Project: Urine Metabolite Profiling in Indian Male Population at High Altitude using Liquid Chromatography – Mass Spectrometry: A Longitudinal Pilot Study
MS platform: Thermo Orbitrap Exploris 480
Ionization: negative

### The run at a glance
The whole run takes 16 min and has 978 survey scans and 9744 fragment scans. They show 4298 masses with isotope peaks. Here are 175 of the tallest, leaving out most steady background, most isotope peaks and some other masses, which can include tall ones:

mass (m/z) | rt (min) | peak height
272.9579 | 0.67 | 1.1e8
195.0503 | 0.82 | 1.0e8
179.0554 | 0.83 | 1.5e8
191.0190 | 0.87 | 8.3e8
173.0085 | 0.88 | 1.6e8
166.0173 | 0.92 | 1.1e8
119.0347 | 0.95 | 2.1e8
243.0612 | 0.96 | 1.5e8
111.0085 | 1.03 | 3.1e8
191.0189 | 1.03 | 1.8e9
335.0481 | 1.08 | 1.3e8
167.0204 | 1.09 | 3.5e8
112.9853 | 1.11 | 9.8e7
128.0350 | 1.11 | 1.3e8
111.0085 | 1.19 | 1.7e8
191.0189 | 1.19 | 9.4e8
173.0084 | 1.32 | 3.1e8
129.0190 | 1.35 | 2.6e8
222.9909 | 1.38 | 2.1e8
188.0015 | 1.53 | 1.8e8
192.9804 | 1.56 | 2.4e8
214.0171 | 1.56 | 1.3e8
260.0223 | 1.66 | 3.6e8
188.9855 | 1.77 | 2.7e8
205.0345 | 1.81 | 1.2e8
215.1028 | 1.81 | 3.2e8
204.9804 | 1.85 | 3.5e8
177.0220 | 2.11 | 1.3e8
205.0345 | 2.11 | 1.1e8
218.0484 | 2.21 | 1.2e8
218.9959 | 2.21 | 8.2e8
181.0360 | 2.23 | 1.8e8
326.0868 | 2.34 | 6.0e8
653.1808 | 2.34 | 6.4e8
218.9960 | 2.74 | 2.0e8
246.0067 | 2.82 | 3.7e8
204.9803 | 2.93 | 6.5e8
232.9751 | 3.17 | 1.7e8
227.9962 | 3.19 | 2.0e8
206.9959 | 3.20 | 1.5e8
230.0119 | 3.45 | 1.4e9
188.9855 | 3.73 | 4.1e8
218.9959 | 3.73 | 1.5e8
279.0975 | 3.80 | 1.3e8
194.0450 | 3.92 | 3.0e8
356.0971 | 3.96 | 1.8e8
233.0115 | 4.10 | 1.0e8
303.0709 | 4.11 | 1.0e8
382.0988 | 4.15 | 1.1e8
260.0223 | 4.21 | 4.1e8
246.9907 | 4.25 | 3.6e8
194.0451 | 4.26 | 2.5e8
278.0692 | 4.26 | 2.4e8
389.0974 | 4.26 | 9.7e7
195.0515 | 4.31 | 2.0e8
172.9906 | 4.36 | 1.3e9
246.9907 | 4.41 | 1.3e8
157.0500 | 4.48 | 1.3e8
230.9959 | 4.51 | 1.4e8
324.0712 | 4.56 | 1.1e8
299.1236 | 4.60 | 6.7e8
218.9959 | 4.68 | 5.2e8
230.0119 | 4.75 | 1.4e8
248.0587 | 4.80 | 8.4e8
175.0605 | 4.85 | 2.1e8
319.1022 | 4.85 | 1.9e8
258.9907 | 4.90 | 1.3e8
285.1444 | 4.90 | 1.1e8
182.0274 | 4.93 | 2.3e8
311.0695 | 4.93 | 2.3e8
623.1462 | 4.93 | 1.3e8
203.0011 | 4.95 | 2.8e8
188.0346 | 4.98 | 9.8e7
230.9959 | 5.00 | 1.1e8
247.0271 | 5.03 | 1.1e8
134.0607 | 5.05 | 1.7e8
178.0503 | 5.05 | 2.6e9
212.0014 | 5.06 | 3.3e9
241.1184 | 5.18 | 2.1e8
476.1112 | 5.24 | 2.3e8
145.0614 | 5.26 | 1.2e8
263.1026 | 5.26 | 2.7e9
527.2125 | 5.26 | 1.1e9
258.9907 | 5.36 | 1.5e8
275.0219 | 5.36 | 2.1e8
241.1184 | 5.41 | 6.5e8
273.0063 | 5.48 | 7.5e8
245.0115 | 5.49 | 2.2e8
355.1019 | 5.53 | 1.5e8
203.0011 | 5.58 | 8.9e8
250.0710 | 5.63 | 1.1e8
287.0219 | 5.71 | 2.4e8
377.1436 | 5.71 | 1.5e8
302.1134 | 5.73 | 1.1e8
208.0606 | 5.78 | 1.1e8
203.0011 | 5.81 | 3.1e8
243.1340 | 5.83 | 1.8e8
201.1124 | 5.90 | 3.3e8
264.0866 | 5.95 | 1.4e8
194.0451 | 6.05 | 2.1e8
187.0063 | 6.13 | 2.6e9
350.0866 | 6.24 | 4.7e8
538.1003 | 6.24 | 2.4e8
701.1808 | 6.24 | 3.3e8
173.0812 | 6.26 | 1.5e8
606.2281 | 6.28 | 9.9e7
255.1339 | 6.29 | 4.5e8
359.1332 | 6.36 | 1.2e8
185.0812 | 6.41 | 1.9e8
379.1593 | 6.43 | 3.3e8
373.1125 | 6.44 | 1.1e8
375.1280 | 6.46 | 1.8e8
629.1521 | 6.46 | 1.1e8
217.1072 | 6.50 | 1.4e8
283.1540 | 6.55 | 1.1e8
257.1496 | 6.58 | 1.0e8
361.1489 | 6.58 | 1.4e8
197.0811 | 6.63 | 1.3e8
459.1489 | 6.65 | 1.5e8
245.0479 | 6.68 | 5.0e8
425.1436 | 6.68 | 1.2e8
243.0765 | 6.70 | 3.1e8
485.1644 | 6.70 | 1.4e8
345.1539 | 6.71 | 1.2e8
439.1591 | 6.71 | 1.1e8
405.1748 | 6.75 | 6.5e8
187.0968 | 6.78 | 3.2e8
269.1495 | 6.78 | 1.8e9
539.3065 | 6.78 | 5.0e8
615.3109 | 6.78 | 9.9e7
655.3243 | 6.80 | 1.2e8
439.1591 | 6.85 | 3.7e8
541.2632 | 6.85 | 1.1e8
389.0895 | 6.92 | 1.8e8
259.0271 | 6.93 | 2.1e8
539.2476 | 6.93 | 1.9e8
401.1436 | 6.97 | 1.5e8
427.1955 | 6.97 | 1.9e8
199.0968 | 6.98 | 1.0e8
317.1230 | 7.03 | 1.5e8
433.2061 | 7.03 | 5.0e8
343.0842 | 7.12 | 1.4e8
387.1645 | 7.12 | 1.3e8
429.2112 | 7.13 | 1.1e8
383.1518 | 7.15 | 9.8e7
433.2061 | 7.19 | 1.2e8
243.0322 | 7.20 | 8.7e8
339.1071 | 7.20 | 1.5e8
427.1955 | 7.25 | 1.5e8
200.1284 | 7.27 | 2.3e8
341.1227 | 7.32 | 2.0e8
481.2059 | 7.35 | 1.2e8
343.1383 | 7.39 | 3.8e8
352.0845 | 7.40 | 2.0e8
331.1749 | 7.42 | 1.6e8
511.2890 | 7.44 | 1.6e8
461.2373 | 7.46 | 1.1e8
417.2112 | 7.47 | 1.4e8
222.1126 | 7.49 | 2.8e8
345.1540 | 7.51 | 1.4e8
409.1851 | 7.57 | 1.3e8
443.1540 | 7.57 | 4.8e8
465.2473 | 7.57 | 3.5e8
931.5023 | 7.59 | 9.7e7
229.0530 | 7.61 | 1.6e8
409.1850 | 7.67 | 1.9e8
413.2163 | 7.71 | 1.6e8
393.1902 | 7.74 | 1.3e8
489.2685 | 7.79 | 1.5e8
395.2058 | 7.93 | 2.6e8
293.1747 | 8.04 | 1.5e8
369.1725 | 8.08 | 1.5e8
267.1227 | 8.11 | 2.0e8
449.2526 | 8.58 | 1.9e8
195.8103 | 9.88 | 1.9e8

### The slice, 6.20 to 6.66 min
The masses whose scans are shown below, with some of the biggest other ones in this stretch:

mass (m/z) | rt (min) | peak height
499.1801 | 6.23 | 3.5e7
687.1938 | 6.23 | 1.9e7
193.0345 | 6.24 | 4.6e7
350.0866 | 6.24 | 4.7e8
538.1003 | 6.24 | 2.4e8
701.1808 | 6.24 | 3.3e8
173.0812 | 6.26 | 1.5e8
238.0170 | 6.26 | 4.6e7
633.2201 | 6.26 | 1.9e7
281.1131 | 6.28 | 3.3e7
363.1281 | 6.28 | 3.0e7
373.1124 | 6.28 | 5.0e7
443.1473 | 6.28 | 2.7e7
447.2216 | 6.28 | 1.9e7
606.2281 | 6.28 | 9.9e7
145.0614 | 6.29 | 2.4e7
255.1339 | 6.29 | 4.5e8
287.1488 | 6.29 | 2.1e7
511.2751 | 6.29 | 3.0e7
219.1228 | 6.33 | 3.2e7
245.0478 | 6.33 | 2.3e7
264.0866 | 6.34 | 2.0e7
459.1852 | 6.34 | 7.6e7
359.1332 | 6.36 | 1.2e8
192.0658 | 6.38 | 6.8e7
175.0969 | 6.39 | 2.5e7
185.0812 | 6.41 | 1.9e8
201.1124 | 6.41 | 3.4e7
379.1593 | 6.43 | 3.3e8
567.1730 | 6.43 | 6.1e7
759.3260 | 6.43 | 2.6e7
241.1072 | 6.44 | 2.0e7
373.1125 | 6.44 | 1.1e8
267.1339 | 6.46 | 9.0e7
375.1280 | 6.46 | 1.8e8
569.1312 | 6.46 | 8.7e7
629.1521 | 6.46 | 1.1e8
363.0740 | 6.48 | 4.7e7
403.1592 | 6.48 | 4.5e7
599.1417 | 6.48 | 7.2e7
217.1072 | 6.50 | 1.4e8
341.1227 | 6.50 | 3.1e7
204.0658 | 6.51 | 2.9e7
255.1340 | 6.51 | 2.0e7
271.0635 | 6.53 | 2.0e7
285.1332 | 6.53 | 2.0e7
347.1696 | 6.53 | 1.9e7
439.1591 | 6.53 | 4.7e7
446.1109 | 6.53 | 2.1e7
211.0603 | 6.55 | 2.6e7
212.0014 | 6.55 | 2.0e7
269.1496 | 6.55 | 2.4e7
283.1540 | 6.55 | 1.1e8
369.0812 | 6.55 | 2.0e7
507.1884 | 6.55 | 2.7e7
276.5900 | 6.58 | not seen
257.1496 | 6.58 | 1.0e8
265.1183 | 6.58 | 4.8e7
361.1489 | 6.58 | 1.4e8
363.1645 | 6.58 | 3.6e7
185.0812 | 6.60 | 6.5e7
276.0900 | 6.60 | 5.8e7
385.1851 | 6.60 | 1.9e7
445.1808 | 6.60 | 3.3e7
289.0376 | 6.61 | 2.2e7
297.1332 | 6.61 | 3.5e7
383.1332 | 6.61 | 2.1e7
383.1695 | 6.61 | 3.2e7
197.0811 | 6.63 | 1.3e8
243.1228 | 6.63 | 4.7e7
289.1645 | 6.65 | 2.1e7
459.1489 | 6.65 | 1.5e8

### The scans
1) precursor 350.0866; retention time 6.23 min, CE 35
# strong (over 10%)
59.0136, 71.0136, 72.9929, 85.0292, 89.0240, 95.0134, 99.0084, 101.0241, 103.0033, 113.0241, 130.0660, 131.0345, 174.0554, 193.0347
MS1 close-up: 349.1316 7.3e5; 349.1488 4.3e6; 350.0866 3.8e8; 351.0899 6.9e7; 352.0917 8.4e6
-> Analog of 4-Methylumbelliferyl glucuronide (Cc1cc(=O)oc2cc(OC3OC(C(=O)O)C(O)C(O)C3O)ccc12); mass difference -0.9840, +HN -O. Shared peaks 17, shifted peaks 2. So [M-H]- of C16H17NO8. Treat the relationship as a lead only.
Peaks: 59.0136 = C2H3O2-; 71.0136 = C3H3O2-; 72.9929 = C2HO3-; 85.0292 = C4H5O2-; 89.0240 = C3H5O3-; 95.0134 = C5H3O2-; 99.0084 = C4H3O3-; 103.0033 = C3H3O4-; 113.0241 = C5H5O3-; 130.0660 = C9H8N-; 174.0554 = C10H8NO2-

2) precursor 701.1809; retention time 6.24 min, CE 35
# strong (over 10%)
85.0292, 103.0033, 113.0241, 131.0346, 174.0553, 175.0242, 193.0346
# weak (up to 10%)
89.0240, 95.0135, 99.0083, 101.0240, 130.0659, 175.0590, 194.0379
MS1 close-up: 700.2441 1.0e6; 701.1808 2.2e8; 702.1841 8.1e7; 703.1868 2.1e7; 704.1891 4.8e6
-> Elutes with scan 1, and the two masses fit one molecule, C16H17NO8, as [M-H]- there and [2M-H]- here. So this ion is probably C32H33N2O16-.
Peaks: 85.0292 = C4H5O2-; 89.0240 = C3H5O3-; 95.0135 = C5H3O2-; 99.0083 = C4H3O3-; 101.0240 = C4H5O3-; 103.0033 = C3H3O4-; 113.0241 = C5H5O3-; 130.0659 = C9H8N-; 131.0346 = C5H7O4-; 174.0553 = C10H8NO2-; 175.0242 = C6H7O6-; 193.0346 = C6H9O7-
Chance of each structure for C16H17NO8 [2M-H]-: Indolylacetylglucuronide, O=C(Cc1c[nH]c2ccccc12)OC1OC(C(=O)O)C(O)C(O)C1O (0.19); O=C(O)C1OC(OC2C(=NO)C=Cc3ccccc32)C(O)C(O)C1O (0.08); O=C(Cc1cc2ccccc2[nH]1)OC1OC(C(=O)O)C(O)C(O)C1O (in silico) (0.04); none of these (0.69)

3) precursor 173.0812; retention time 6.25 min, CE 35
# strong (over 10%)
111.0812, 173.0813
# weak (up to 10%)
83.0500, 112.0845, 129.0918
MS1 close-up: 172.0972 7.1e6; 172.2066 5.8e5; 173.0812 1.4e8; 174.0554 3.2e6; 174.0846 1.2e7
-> Neutral formula C8H14O4 ([M-H]-); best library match Suberic acid, SMILES O=C(O)CCCCCCC(=O)O.
Peaks: 83.0500 = C5H7O- loss of C3H6O3; 111.0812 = C7H11O- loss of CH2O3; 129.0918 = C7H13O2- loss of CO2; 173.0813 = precursor

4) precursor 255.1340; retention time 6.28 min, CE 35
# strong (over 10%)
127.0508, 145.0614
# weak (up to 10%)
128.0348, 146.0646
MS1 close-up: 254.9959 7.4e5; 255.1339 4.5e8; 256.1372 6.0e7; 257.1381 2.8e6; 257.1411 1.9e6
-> Ion formula C12H19N2O4-; adduct and structure open. (p = 1.00).
Peaks: 127.0508 = C5H7N2O2-; 145.0614 = C5H9N2O3-

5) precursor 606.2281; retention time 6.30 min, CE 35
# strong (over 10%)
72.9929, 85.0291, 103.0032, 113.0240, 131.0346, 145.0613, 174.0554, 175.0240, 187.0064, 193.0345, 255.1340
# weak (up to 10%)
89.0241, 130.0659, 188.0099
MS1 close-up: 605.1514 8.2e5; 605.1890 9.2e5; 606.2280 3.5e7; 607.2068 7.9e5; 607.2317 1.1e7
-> Best ion formula, uncertain: C28H36N3O12-. (p = 0.59).
Peaks: 72.9929 = C2HO3-; 85.0291 = C4H5O2-; 89.0241 = C3H5O3-; 103.0032 = C3H3O4-; 113.0240 = C5H5O3-; 130.0659 = C9H8N-; 131.0346 = C5H7O4-; 145.0613 = C5H9N2O3-; 174.0554 = C10H8NO2-; 175.0240 = C6H7O6-; 193.0345 = C6H9O7-; 255.1340 = C12H19N2O4-

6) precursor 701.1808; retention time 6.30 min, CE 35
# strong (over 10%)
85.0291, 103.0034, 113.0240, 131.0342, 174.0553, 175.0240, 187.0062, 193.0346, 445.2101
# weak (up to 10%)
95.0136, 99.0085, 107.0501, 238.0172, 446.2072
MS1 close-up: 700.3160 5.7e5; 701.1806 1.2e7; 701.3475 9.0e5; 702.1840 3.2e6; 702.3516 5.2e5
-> Appears at about the same time as scan 1, and together they fit one molecule, C16H17NO8, as [M-H]- there and [2M-H]- here. So this ion is probably C32H33N2O16-.
Peaks: 85.0291 = C4H5O2-; 95.0136 = C5H3O2-; 99.0085 = C4H3O3-; 103.0034 = C3H3O4-; 107.0501 = C7H7O-; 113.0240 = C5H5O3-; 131.0342 = C5H7O4-; 174.0553 = C10H8NO2-; 175.0240 = C6H7O6-; 193.0346 = C6H9O7-

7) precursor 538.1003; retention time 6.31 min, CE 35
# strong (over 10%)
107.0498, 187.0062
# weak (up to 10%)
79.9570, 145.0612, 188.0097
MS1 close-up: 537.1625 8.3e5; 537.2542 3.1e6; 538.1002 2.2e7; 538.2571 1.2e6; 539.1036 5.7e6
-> Fragments with one fitting formula: 145.0612 C5H9N2O3-, 107.0498 C7H7O-. Formula: undetermined. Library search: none.

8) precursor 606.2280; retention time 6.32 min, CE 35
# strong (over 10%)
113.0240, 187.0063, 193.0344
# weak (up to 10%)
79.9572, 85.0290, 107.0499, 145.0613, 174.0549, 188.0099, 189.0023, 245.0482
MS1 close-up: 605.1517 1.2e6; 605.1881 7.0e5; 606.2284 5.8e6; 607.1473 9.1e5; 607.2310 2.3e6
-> Best ion formula, uncertain: C28H36N3O12-. Much of the strong signal is not assigned to this ion.

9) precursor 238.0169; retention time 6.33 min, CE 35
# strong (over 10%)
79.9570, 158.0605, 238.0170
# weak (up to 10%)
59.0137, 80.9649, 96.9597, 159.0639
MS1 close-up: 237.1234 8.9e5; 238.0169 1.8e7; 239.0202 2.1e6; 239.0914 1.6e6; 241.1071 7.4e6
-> Likely formula C10H9NO4S ([M-H]-, ion C10H8NO4S-). (p = 1.00). Likely class: Naphthalenes.
Peaks: 59.0137 = C2H3O2-; 80.9649 = HO3S-; 96.9597 = HO4S-; 158.0605 = C10H8NO- loss of SO3; 238.0170 = precursor

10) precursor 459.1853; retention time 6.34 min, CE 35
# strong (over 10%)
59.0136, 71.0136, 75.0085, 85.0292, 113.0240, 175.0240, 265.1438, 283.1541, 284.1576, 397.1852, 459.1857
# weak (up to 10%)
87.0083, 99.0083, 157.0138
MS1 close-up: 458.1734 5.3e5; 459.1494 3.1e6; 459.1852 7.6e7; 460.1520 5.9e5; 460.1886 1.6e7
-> Likely formula C21H32O11 ([M-H]-, ion C21H31O11-). (p = 0.98).
Peaks: 59.0136 = C2H3O2-; 71.0136 = C3H3O2-; 75.0085 = C2H3O3-; 85.0292 = C4H5O2-; 87.0083 = C3H3O3-; 99.0083 = C4H3O3-; 113.0240 = C5H5O3-; 157.0138 = C6H5O5-; 175.0240 = C6H7O6-; 265.1438 = C15H21O4-; 283.1541 = C15H23O5-; 397.1852 = C20H29O8- loss of CH2O3; 459.1857 = precursor

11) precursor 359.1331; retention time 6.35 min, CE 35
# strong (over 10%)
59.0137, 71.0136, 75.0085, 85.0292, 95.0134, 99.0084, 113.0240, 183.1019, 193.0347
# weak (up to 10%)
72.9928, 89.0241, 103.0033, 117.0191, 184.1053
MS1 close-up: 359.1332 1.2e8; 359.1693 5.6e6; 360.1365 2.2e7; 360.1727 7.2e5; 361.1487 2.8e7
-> Likely formula C16H24O9 ([M-H]-, ion C16H23O9-). (p = 0.98).
Peaks: 59.0137 = C2H3O2-; 71.0136 = C3H3O2-; 72.9928 = C2HO3-; 75.0085 = C2H3O3-; 85.0292 = C4H5O2-; 89.0241 = C3H5O3-; 95.0134 = C5H3O2-; 99.0084 = C4H3O3-; 103.0033 = C3H3O4-; 113.0240 = C5H5O3-; 117.0191 = C4H5O4-; 183.1019 = C10H15O3-; 193.0347 = C6H9O7-
Chance of each structure for C16H24O9 [M-H]-: CC(=CC1C(C(=O)OC2OC(C(=O)O)C(O)C(O)C2O)C1(C)C)CO (0.12); none of these (0.88)

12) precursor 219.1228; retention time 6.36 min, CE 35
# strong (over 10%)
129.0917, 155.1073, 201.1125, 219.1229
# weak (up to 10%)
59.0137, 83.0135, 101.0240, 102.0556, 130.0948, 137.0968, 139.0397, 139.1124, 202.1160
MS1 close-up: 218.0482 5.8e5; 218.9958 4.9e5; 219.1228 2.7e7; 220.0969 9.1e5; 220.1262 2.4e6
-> Likely formula C10H20O5 ([M-H]-, ion C10H19O5-). (p = 0.98).
Peaks: 59.0137 = C2H3O2-; 83.0135 = C4H3O2-; 101.0240 = C4H5O3-; 129.0917 = C7H13O2- loss of C3H6O3; 139.1124 = C9H15O- loss of CH4O4; 155.1073 = C9H15O2- loss of CH2O2 + H2O; 201.1125 = C10H17O4- loss of H2O; 219.1229 = precursor
Chance of each structure for C10H20O5 [M-H]-: CCCCCC(O)C(O)CC(O)C(=O)O (in silico) (0.13); 1,2,3,5-tetrahydroxydecan-4-one, CCCCCC(O)C(=O)C(O)C(O)CO (0.05); none of these (0.82)

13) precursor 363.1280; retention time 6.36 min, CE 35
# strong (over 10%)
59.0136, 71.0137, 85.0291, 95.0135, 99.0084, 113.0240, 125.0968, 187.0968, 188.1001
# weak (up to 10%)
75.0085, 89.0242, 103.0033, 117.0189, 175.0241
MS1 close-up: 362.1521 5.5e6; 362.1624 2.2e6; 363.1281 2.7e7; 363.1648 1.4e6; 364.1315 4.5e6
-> Likely formula C15H24O10 ([M-H]-, ion C15H23O10-). (p = 0.99).
Peaks: 59.0136 = C2H3O2-; 71.0137 = C3H3O2-; 75.0085 = C2H3O3-; 85.0291 = C4H5O2-; 89.0242 = C3H5O3-; 95.0135 = C5H3O2-; 99.0084 = C4H3O3-; 103.0033 = C3H3O4-; 113.0240 = C5H5O3-; 117.0189 = C4H5O4-; 125.0968 = C8H13O-; 175.0241 = C6H7O6-; 187.0968 = C9H15O4-

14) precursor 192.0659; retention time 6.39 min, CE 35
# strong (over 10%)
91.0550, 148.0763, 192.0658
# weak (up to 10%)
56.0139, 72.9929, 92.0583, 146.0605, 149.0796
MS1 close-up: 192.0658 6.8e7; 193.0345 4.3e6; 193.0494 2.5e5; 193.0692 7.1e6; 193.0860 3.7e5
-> Ion formula C10H10NO3-; adduct and structure open. (p = 1.00).
Peaks: 91.0550 = C7H7-; 146.0605 = C9H8NO- loss of CH2O2; 148.0763 = C9H10NO- loss of CO2; 192.0658 = precursor

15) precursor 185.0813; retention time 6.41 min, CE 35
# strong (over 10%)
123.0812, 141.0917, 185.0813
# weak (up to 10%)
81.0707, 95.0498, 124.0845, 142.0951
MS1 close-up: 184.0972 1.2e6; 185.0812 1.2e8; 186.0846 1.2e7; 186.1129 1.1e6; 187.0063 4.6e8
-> Likely formula C9H14O4 ([M-H]-, ion C9H13O4-). (p = 0.99).
Peaks: 81.0707 = C6H9-; 123.0812 = C8H11O- loss of CH2O3; 141.0917 = C8H13O2- loss of CO2; 185.0813 = precursor

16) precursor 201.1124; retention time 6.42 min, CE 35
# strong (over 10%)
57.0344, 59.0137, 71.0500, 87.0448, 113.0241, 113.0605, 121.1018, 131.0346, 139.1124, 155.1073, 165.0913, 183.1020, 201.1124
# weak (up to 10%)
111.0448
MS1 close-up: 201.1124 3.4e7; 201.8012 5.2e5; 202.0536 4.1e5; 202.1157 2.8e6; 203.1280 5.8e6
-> Ion formula C10H17O4-; adduct and structure open. (p = 1.00).
Peaks: 57.0344 = C3H5O-; 59.0137 = C2H3O2-; 71.0500 = C4H7O-; 87.0448 = C4H7O2-; 111.0448 = C6H7O2- loss of C4H10O2; 113.0241 = C5H5O3- loss of C5H12O; 113.0605 = C6H9O2- loss of C4H8O2; 121.1018 = C9H13- loss of CH4O4; 131.0346 = C5H7O4- loss of C5H10; 139.1124 = C9H15O- loss of CH2O3; 155.1073 = C9H15O2- loss of CH2O2; 165.0913 = C10H13O2- loss of 2 H2O; 183.1020 = C10H15O3- loss of H2O; 201.1124 = precursor

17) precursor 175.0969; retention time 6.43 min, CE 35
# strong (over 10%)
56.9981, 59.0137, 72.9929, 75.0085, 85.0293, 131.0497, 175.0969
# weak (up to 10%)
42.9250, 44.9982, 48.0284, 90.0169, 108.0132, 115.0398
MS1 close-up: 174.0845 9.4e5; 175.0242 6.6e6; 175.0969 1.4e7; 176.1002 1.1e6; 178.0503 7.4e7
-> Likely formula C8H16O4 ([M-H]-, ion C8H15O4-). (p = 0.95).
Peaks: 44.9982 = CHO2-; 56.9981 = C2HO2-; 59.0137 = C2H3O2-; 72.9929 = C2HO3-; 75.0085 = C2H3O3-; 85.0293 = C4H5O2- loss of C4H10O2; 175.0969 = precursor
Chance of each structure for C8H16O4 [M-H]-: CCCCCC(O)C(O)C(=O)O (0.12); 2,3-dihydroxy-6-methylheptanoic acid, CC(C)CCC(O)C(O)C(=O)O (0.04); none of these (0.84)

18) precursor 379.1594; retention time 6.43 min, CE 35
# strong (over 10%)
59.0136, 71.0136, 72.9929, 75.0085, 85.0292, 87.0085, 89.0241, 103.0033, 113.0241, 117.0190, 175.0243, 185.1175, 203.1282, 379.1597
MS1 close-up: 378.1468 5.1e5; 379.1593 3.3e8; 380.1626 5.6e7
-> Likely formula C16H28O10 ([M-H]-, ion C16H27O10-). (p = 0.99).
Peaks: 59.0136 = C2H3O2-; 71.0136 = C3H3O2-; 72.9929 = C2HO3-; 75.0085 = C2H3O3-; 85.0292 = C4H5O2-; 87.0085 = C3H3O3-; 89.0241 = C3H5O3-; 103.0033 = C3H3O4-; 113.0241 = C5H5O3-; 117.0190 = C4H5O4-; 175.0243 = C6H7O6-; 185.1175 = C10H17O3-; 203.1282 = C10H19O4-; 379.1597 = precursor

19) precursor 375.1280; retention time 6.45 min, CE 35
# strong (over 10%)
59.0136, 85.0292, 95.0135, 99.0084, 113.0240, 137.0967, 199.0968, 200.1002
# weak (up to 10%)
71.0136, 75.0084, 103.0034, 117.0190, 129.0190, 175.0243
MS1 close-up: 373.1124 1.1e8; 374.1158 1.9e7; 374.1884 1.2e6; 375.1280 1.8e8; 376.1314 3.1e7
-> Likely formula C16H24O10 ([M-H]-, ion C16H23O10-). (p = 0.98).
Peaks: 59.0136 = C2H3O2-; 71.0136 = C3H3O2-; 75.0084 = C2H3O3-; 85.0292 = C4H5O2-; 95.0135 = C5H3O2-; 99.0084 = C4H3O3-; 103.0034 = C3H3O4-; 113.0240 = C5H5O3-; 117.0190 = C4H5O4-; 129.0190 = C5H5O4-; 137.0967 = C9H13O-; 175.0243 = C6H7O6-; 199.0968 = C10H15O4-

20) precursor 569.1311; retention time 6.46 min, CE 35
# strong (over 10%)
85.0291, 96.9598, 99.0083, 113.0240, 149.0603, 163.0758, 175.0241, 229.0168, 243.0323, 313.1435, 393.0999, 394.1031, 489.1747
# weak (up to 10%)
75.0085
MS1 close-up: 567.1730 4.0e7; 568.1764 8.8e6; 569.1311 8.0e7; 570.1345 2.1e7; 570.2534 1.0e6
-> Likely formula C25H30O13S ([M-H]-, ion C25H29O13S-). (p = 0.99).
Peaks: 75.0085 = C2H3O3-; 85.0291 = C4H5O2-; 96.9598 = HO4S-; 99.0083 = C4H3O3-; 113.0240 = C5H5O3-; 149.0603 = C9H9O2-; 163.0758 = C10H11O2-; 175.0241 = C6H7O6-; 229.0168 = C9H9O5S-; 243.0323 = C10H11O5S-; 313.1435 = C19H21O4-; 393.0999 = C19H21O7S-; 489.1747 = C25H29O10- loss of SO3

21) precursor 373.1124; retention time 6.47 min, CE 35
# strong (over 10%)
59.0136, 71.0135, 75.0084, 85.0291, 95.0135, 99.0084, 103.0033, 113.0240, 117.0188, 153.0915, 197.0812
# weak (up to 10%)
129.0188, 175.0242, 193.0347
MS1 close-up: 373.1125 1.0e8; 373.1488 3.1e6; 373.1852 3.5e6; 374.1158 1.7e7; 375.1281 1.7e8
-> Likely formula C16H22O10 ([M-H]-, ion C16H21O10-). (p = 0.98).
Peaks: 59.0136 = C2H3O2-; 71.0135 = C3H3O2-; 75.0084 = C2H3O3-; 85.0291 = C4H5O2-; 95.0135 = C5H3O2-; 99.0084 = C4H3O3-; 103.0033 = C3H3O4-; 113.0240 = C5H5O3-; 117.0188 = C4H5O4-; 129.0188 = C5H5O4-; 153.0915 = C9H13O2-; 175.0242 = C6H7O6-; 193.0347 = C6H9O7-; 197.0812 = C10H13O4-

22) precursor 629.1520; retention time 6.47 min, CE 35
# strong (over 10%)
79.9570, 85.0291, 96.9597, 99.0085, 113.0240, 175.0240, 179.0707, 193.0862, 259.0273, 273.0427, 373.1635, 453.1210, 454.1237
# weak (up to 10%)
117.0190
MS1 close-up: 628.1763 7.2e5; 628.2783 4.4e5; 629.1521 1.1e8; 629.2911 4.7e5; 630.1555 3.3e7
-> Likely formula C27H34O15S ([M-H]-, ion C27H33O15S-). (p = 0.98). Likely class: Diarylheptanoids.
Peaks: 85.0291 = C4H5O2-; 96.9597 = HO4S-; 99.0085 = C4H3O3-; 113.0240 = C5H5O3-; 117.0190 = C4H5O4-; 175.0240 = C6H7O6-; 179.0707 = C10H11O3-; 193.0862 = C11H13O3-; 259.0273 = C10H11O6S-; 273.0427 = C11H13O6S-; 373.1635 = C21H25O6-; 453.1210 = C21H25O9S-

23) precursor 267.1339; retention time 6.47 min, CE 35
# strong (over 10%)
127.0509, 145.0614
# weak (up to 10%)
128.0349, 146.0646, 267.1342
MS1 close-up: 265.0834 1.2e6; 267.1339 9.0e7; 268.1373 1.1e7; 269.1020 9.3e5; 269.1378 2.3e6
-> Likely formula C13H20N2O4 ([M-H]-, ion C13H19N2O4-). (p = 0.99).
Peaks: 127.0509 = C5H7N2O2-; 145.0614 = C5H9N2O3-; 267.1342 = precursor

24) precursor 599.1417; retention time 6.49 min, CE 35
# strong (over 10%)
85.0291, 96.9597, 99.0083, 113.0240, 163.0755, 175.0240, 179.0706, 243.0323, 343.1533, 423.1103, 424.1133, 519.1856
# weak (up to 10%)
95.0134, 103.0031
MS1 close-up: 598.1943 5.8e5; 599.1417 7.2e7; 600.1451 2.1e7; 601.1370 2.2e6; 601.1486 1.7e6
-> Likely formula C26H32O14S ([M-H]-, ion C26H31O14S-). (p = 0.98).
Peaks: 85.0291 = C4H5O2-; 95.0134 = C5H3O2-; 96.9597 = HO4S-; 99.0083 = C4H3O3-; 103.0031 = C3H3O4-; 113.0240 = C5H5O3-; 163.0755 = C10H11O2-; 175.0240 = C6H7O6-; 179.0706 = C10H11O3-; 243.0323 = C10H11O5S-; 343.1533 = C20H23O5-; 423.1103 = C20H23O8S-; 519.1856 = C26H31O11- loss of SO3

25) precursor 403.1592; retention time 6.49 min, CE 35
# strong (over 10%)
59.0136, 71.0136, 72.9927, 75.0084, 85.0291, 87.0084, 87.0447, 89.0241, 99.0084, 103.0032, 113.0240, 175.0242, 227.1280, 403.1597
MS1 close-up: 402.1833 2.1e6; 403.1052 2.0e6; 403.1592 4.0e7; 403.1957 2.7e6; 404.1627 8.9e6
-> Likely formula C18H28O10 ([M-H]-, ion C18H27O10-). (p = 0.96).
Peaks: 59.0136 = C2H3O2-; 71.0136 = C3H3O2-; 72.9927 = C2HO3-; 75.0084 = C2H3O3-; 85.0291 = C4H5O2-; 87.0084 = C3H3O3-; 87.0447 = C4H7O2-; 89.0241 = C3H5O3-; 99.0084 = C4H3O3-; 103.0032 = C3H3O4-; 113.0240 = C5H5O3-; 175.0242 = C6H7O6-; 227.1280 = C12H19O4-; 403.1597 = precursor

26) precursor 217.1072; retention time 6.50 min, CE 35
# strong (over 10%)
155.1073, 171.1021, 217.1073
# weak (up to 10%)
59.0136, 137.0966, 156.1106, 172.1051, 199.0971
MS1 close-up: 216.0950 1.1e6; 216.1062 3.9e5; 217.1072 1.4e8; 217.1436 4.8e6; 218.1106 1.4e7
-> Ion formula C10H17O5-; adduct and structure open. (p = 1.00).
Peaks: 137.0966 = C9H13O- loss of CH4O4; 155.1073 = C9H15O2- loss of CH2O3; 171.1021 = C9H15O3- loss of CH2O2; 199.0971 = C10H15O4- loss of H2O; 217.1073 = precursor

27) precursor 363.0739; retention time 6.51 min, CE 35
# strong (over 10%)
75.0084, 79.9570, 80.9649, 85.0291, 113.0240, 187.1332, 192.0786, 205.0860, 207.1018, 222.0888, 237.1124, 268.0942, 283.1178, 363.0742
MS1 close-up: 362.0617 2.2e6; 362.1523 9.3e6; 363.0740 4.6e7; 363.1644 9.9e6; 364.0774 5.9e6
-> Likely formula C14H20O9S ([M-H]-, ion C14H19O9S-). (p = 0.97).
Peaks: 75.0084 = C2H3O3-; 80.9649 = HO3S-; 85.0291 = C4H5O2-; 113.0240 = C5H5O3-; 192.0786 = C11H12O3-•; 205.0860 = C12H13O3-; 207.1018 = C12H15O3-; 222.0888 = C12H14O4-•; 237.1124 = C13H17O4-; 268.0942 = C13H16O6-•; 283.1178 = C14H19O6- loss of SO3; 363.0742 = precursor

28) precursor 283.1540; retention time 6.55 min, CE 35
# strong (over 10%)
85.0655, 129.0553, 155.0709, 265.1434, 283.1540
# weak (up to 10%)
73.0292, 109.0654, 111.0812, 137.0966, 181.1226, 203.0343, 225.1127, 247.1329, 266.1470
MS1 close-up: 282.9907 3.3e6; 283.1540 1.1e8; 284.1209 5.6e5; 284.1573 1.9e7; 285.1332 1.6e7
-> Likely formula C15H24O5 ([M-H]-, ion C15H23O5-). (p = 0.97).
Peaks: 73.0292 = C3H5O2-; 85.0655 = C5H9O-; 109.0654 = C7H9O-; 111.0812 = C7H11O-; 129.0553 = C6H9O3-; 137.0966 = C9H13O-; 155.0709 = C8H11O3-; 181.1226 = C11H17O2-; 225.1127 = C12H17O4- loss of C3H6O; 247.1329 = C15H19O3- loss of 2 H2O; 265.1434 = C15H21O4- loss of H2O; 283.1540 = precursor

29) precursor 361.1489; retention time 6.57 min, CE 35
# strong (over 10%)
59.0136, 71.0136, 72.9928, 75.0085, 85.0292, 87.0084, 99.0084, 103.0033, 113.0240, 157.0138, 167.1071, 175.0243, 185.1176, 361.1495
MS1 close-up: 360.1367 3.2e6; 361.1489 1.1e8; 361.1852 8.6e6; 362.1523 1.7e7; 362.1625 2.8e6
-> Likely formula C16H26O9 ([M-H]-, ion C16H25O9-). (p = 0.99).
Peaks: 59.0136 = C2H3O2-; 71.0136 = C3H3O2-; 72.9928 = C2HO3-; 75.0085 = C2H3O3-; 85.0292 = C4H5O2-; 87.0084 = C3H3O3-; 99.0084 = C4H3O3-; 103.0033 = C3H3O4-; 113.0240 = C5H5O3-; 157.0138 = C6H5O5-; 167.1071 = C10H15O2-; 175.0243 = C6H7O6-; 185.1176 = C10H17O3-; 361.1495 = precursor

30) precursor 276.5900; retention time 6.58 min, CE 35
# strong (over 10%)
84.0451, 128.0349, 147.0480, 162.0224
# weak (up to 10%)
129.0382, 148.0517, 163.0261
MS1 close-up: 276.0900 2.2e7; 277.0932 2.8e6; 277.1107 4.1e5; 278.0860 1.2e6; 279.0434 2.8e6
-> Formula: undetermined. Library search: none.

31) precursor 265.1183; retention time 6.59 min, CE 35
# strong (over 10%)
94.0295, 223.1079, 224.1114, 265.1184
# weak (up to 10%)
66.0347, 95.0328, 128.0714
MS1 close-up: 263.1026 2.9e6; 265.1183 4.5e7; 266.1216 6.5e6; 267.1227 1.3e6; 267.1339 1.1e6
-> Likely formula C13H18N2O4 ([M-H]-, ion C13H17N2O4-). (p = 0.89).
Peaks: 66.0347 = C4H4N-; 94.0295 = C5H4NO-; 223.1079 = C11H15N2O3- loss of C2H2O; 265.1184 = precursor
Chance of each structure for C13H18N2O4 [M-H]-: CC(=O)NC(CCCCn1cccc1C=O)C(=O)O (in silico) (0.19); CC(=O)NC(CCCCn1ccccc1=O)C(=O)O (in silico) (0.03); none of these (0.78)

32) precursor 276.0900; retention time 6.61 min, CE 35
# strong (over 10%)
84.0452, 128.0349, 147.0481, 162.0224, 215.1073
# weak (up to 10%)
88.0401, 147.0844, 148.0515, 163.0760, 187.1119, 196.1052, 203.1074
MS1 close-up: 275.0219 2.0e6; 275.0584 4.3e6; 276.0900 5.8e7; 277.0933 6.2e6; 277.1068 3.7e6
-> Ion formula C11H18NO5S-; adduct and structure open. (p = 1.00).
Peaks: 84.0452 = C4H6NO-; 88.0401 = C3H6NO2-; 128.0349 = C5H6NO3-; 147.0481 = C6H11O2S-; 162.0224 = C5H8NO3S-; 163.0760 = C10H11O2-

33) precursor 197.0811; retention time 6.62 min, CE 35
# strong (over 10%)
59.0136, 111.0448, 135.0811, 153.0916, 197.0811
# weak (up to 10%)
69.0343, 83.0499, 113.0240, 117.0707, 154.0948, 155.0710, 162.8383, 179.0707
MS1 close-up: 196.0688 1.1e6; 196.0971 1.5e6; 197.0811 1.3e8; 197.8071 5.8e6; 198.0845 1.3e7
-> Likely formula C10H14O4 ([M-H]-, ion C10H13O4-). (p = 0.98).
Peaks: 59.0136 = C2H3O2-; 69.0343 = C4H5O-; 111.0448 = C6H7O2- loss of C4H6O2; 113.0240 = C5H5O3- loss of C5H8O; 135.0811 = C9H11O- loss of CH2O3; 153.0916 = C9H13O2- loss of CO2; 155.0710 = C8H11O3- loss of C2H2O; 179.0707 = C10H11O3- loss of H2O; 197.0811 = precursor

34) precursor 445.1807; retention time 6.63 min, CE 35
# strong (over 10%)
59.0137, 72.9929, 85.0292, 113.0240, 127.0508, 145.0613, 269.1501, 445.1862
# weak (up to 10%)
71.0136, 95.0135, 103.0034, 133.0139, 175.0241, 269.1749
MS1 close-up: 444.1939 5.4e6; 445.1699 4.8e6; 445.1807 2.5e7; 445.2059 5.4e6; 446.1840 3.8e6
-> Likely formula C19H30N2O10 ([M-H]-, ion C19H29N2O10-). (p = 0.98).
Peaks: 59.0137 = C2H3O2-; 71.0136 = C3H3O2-; 72.9929 = C2HO3-; 85.0292 = C4H5O2-; 95.0135 = C5H3O2-; 103.0034 = C3H3O4-; 113.0240 = C5H5O3-; 127.0508 = C5H7N2O2-; 133.0139 = C4H5O5-; 145.0613 = C5H9N2O3-; 175.0241 = C6H7O6-; 269.1501 = C13H21N2O4-; 269.1749 = C15H25O4-; 445.1862 = precursor

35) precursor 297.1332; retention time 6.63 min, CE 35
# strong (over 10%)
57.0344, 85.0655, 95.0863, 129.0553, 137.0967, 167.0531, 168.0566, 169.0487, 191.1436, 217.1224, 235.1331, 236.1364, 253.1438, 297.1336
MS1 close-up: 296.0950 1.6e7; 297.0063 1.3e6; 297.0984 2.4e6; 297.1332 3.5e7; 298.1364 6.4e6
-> Likely formula C15H22O6 ([M-H]-, ion C15H21O6-). (p = 0.99).
Peaks: 57.0344 = C3H5O-; 85.0655 = C5H9O-; 95.0863 = C7H11-; 129.0553 = C6H9O3-; 137.0967 = C9H13O-; 168.0566 = C12H8O-•; 191.1436 = C13H19O-; 217.1224 = C14H17O2- loss of CH4O4; 235.1331 = C14H19O3- loss of CH2O3; 253.1438 = C14H21O4- loss of CO2; 297.1336 = precursor

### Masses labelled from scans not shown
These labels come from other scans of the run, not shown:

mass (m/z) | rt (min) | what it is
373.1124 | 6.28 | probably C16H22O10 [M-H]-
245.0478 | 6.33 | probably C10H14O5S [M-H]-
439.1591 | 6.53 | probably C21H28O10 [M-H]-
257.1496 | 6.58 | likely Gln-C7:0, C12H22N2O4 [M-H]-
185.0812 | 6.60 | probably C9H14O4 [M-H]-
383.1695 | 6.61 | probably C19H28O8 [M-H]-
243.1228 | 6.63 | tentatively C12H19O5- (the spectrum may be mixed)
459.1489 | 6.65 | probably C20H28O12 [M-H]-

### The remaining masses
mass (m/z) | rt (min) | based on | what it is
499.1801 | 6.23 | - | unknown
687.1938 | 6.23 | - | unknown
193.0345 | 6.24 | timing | probably an in-source fragment of the molecule that gives 350.0866 (C16H17NO8)
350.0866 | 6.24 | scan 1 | probably C16H17NO8 [M-H]-
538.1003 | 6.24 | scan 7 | unknown
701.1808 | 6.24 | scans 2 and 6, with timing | probably [2M-H]- of the molecule that gives 350.0866 (C16H17NO8)
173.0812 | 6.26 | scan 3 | putatively Suberic acid, C8H14O4 [M-H]-
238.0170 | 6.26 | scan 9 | probably C10H9NO4S [M-H]-
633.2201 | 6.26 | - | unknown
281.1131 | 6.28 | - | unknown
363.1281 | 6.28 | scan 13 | probably C15H24O10 [M-H]-
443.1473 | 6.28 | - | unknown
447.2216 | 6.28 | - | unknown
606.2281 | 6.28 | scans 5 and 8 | tentatively C28H36N3O12-
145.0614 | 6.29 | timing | probably an in-source fragment of the molecule that gives 255.1339 (C12H19N2O4-)
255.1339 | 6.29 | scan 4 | C12H19N2O4-
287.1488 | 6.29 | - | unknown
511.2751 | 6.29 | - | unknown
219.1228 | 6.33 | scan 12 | probably C10H20O5 [M-H]-
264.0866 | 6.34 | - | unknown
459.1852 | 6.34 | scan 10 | probably C21H32O11 [M-H]-
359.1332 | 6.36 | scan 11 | probably C16H24O9 [M-H]-
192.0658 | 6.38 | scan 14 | C10H10NO3-
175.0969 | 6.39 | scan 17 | probably C8H16O4 [M-H]-
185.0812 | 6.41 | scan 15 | probably C9H14O4 [M-H]-
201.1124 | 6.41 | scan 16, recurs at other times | C10H17O4- (perhaps background, or a peak's tail)
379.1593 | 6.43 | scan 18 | probably C16H28O10 [M-H]-
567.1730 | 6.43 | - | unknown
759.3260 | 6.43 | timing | probably [2M-H]- of the molecule that gives 379.1593 (C16H28O10)
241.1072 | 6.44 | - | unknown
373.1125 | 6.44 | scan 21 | probably C16H22O10 [M-H]-
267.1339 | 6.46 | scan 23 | probably C13H20N2O4 [M-H]-
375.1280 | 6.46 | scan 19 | probably C16H24O10 [M-H]-
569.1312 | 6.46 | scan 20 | probably C25H30O13S [M-H]-
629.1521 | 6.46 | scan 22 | probably C27H34O15S [M-H]-
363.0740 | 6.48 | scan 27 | probably C14H20O9S [M-H]-
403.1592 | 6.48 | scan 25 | probably C18H28O10 [M-H]-
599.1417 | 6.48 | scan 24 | probably C26H32O14S [M-H]-
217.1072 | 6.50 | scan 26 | C10H17O5-
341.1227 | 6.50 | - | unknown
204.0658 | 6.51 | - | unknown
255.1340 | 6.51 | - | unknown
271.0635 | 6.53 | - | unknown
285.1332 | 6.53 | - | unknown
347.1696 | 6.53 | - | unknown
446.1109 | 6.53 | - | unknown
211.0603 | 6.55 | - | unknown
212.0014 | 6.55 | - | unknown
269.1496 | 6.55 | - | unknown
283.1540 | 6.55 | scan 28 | probably C15H24O5 [M-H]-
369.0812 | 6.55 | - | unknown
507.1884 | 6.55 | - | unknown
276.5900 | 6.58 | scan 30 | unknown
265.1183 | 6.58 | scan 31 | probably C13H18N2O4 [M-H]-
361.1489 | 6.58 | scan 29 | probably C16H26O9 [M-H]-
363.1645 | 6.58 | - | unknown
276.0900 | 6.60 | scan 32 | C11H18NO5S-
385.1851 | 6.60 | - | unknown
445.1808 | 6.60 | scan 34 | probably C19H30N2O10 [M-H]-
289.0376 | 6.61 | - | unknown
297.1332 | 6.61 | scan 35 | probably C15H22O6 [M-H]-
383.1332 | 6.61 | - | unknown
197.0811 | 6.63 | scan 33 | probably C10H14O4 [M-H]-
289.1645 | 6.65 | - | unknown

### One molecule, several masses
- At 6.24 min, 3 masses probably come from one molecule, C16H17NO8: 350.0866 [M-H]-, 701.1808 [2M-H]- and 193.0345 fragment.
- At 6.43 min, 2 masses probably come from one molecule, C16H28O10: 379.1593 [M-H]- and 759.3260 [2M-H]-.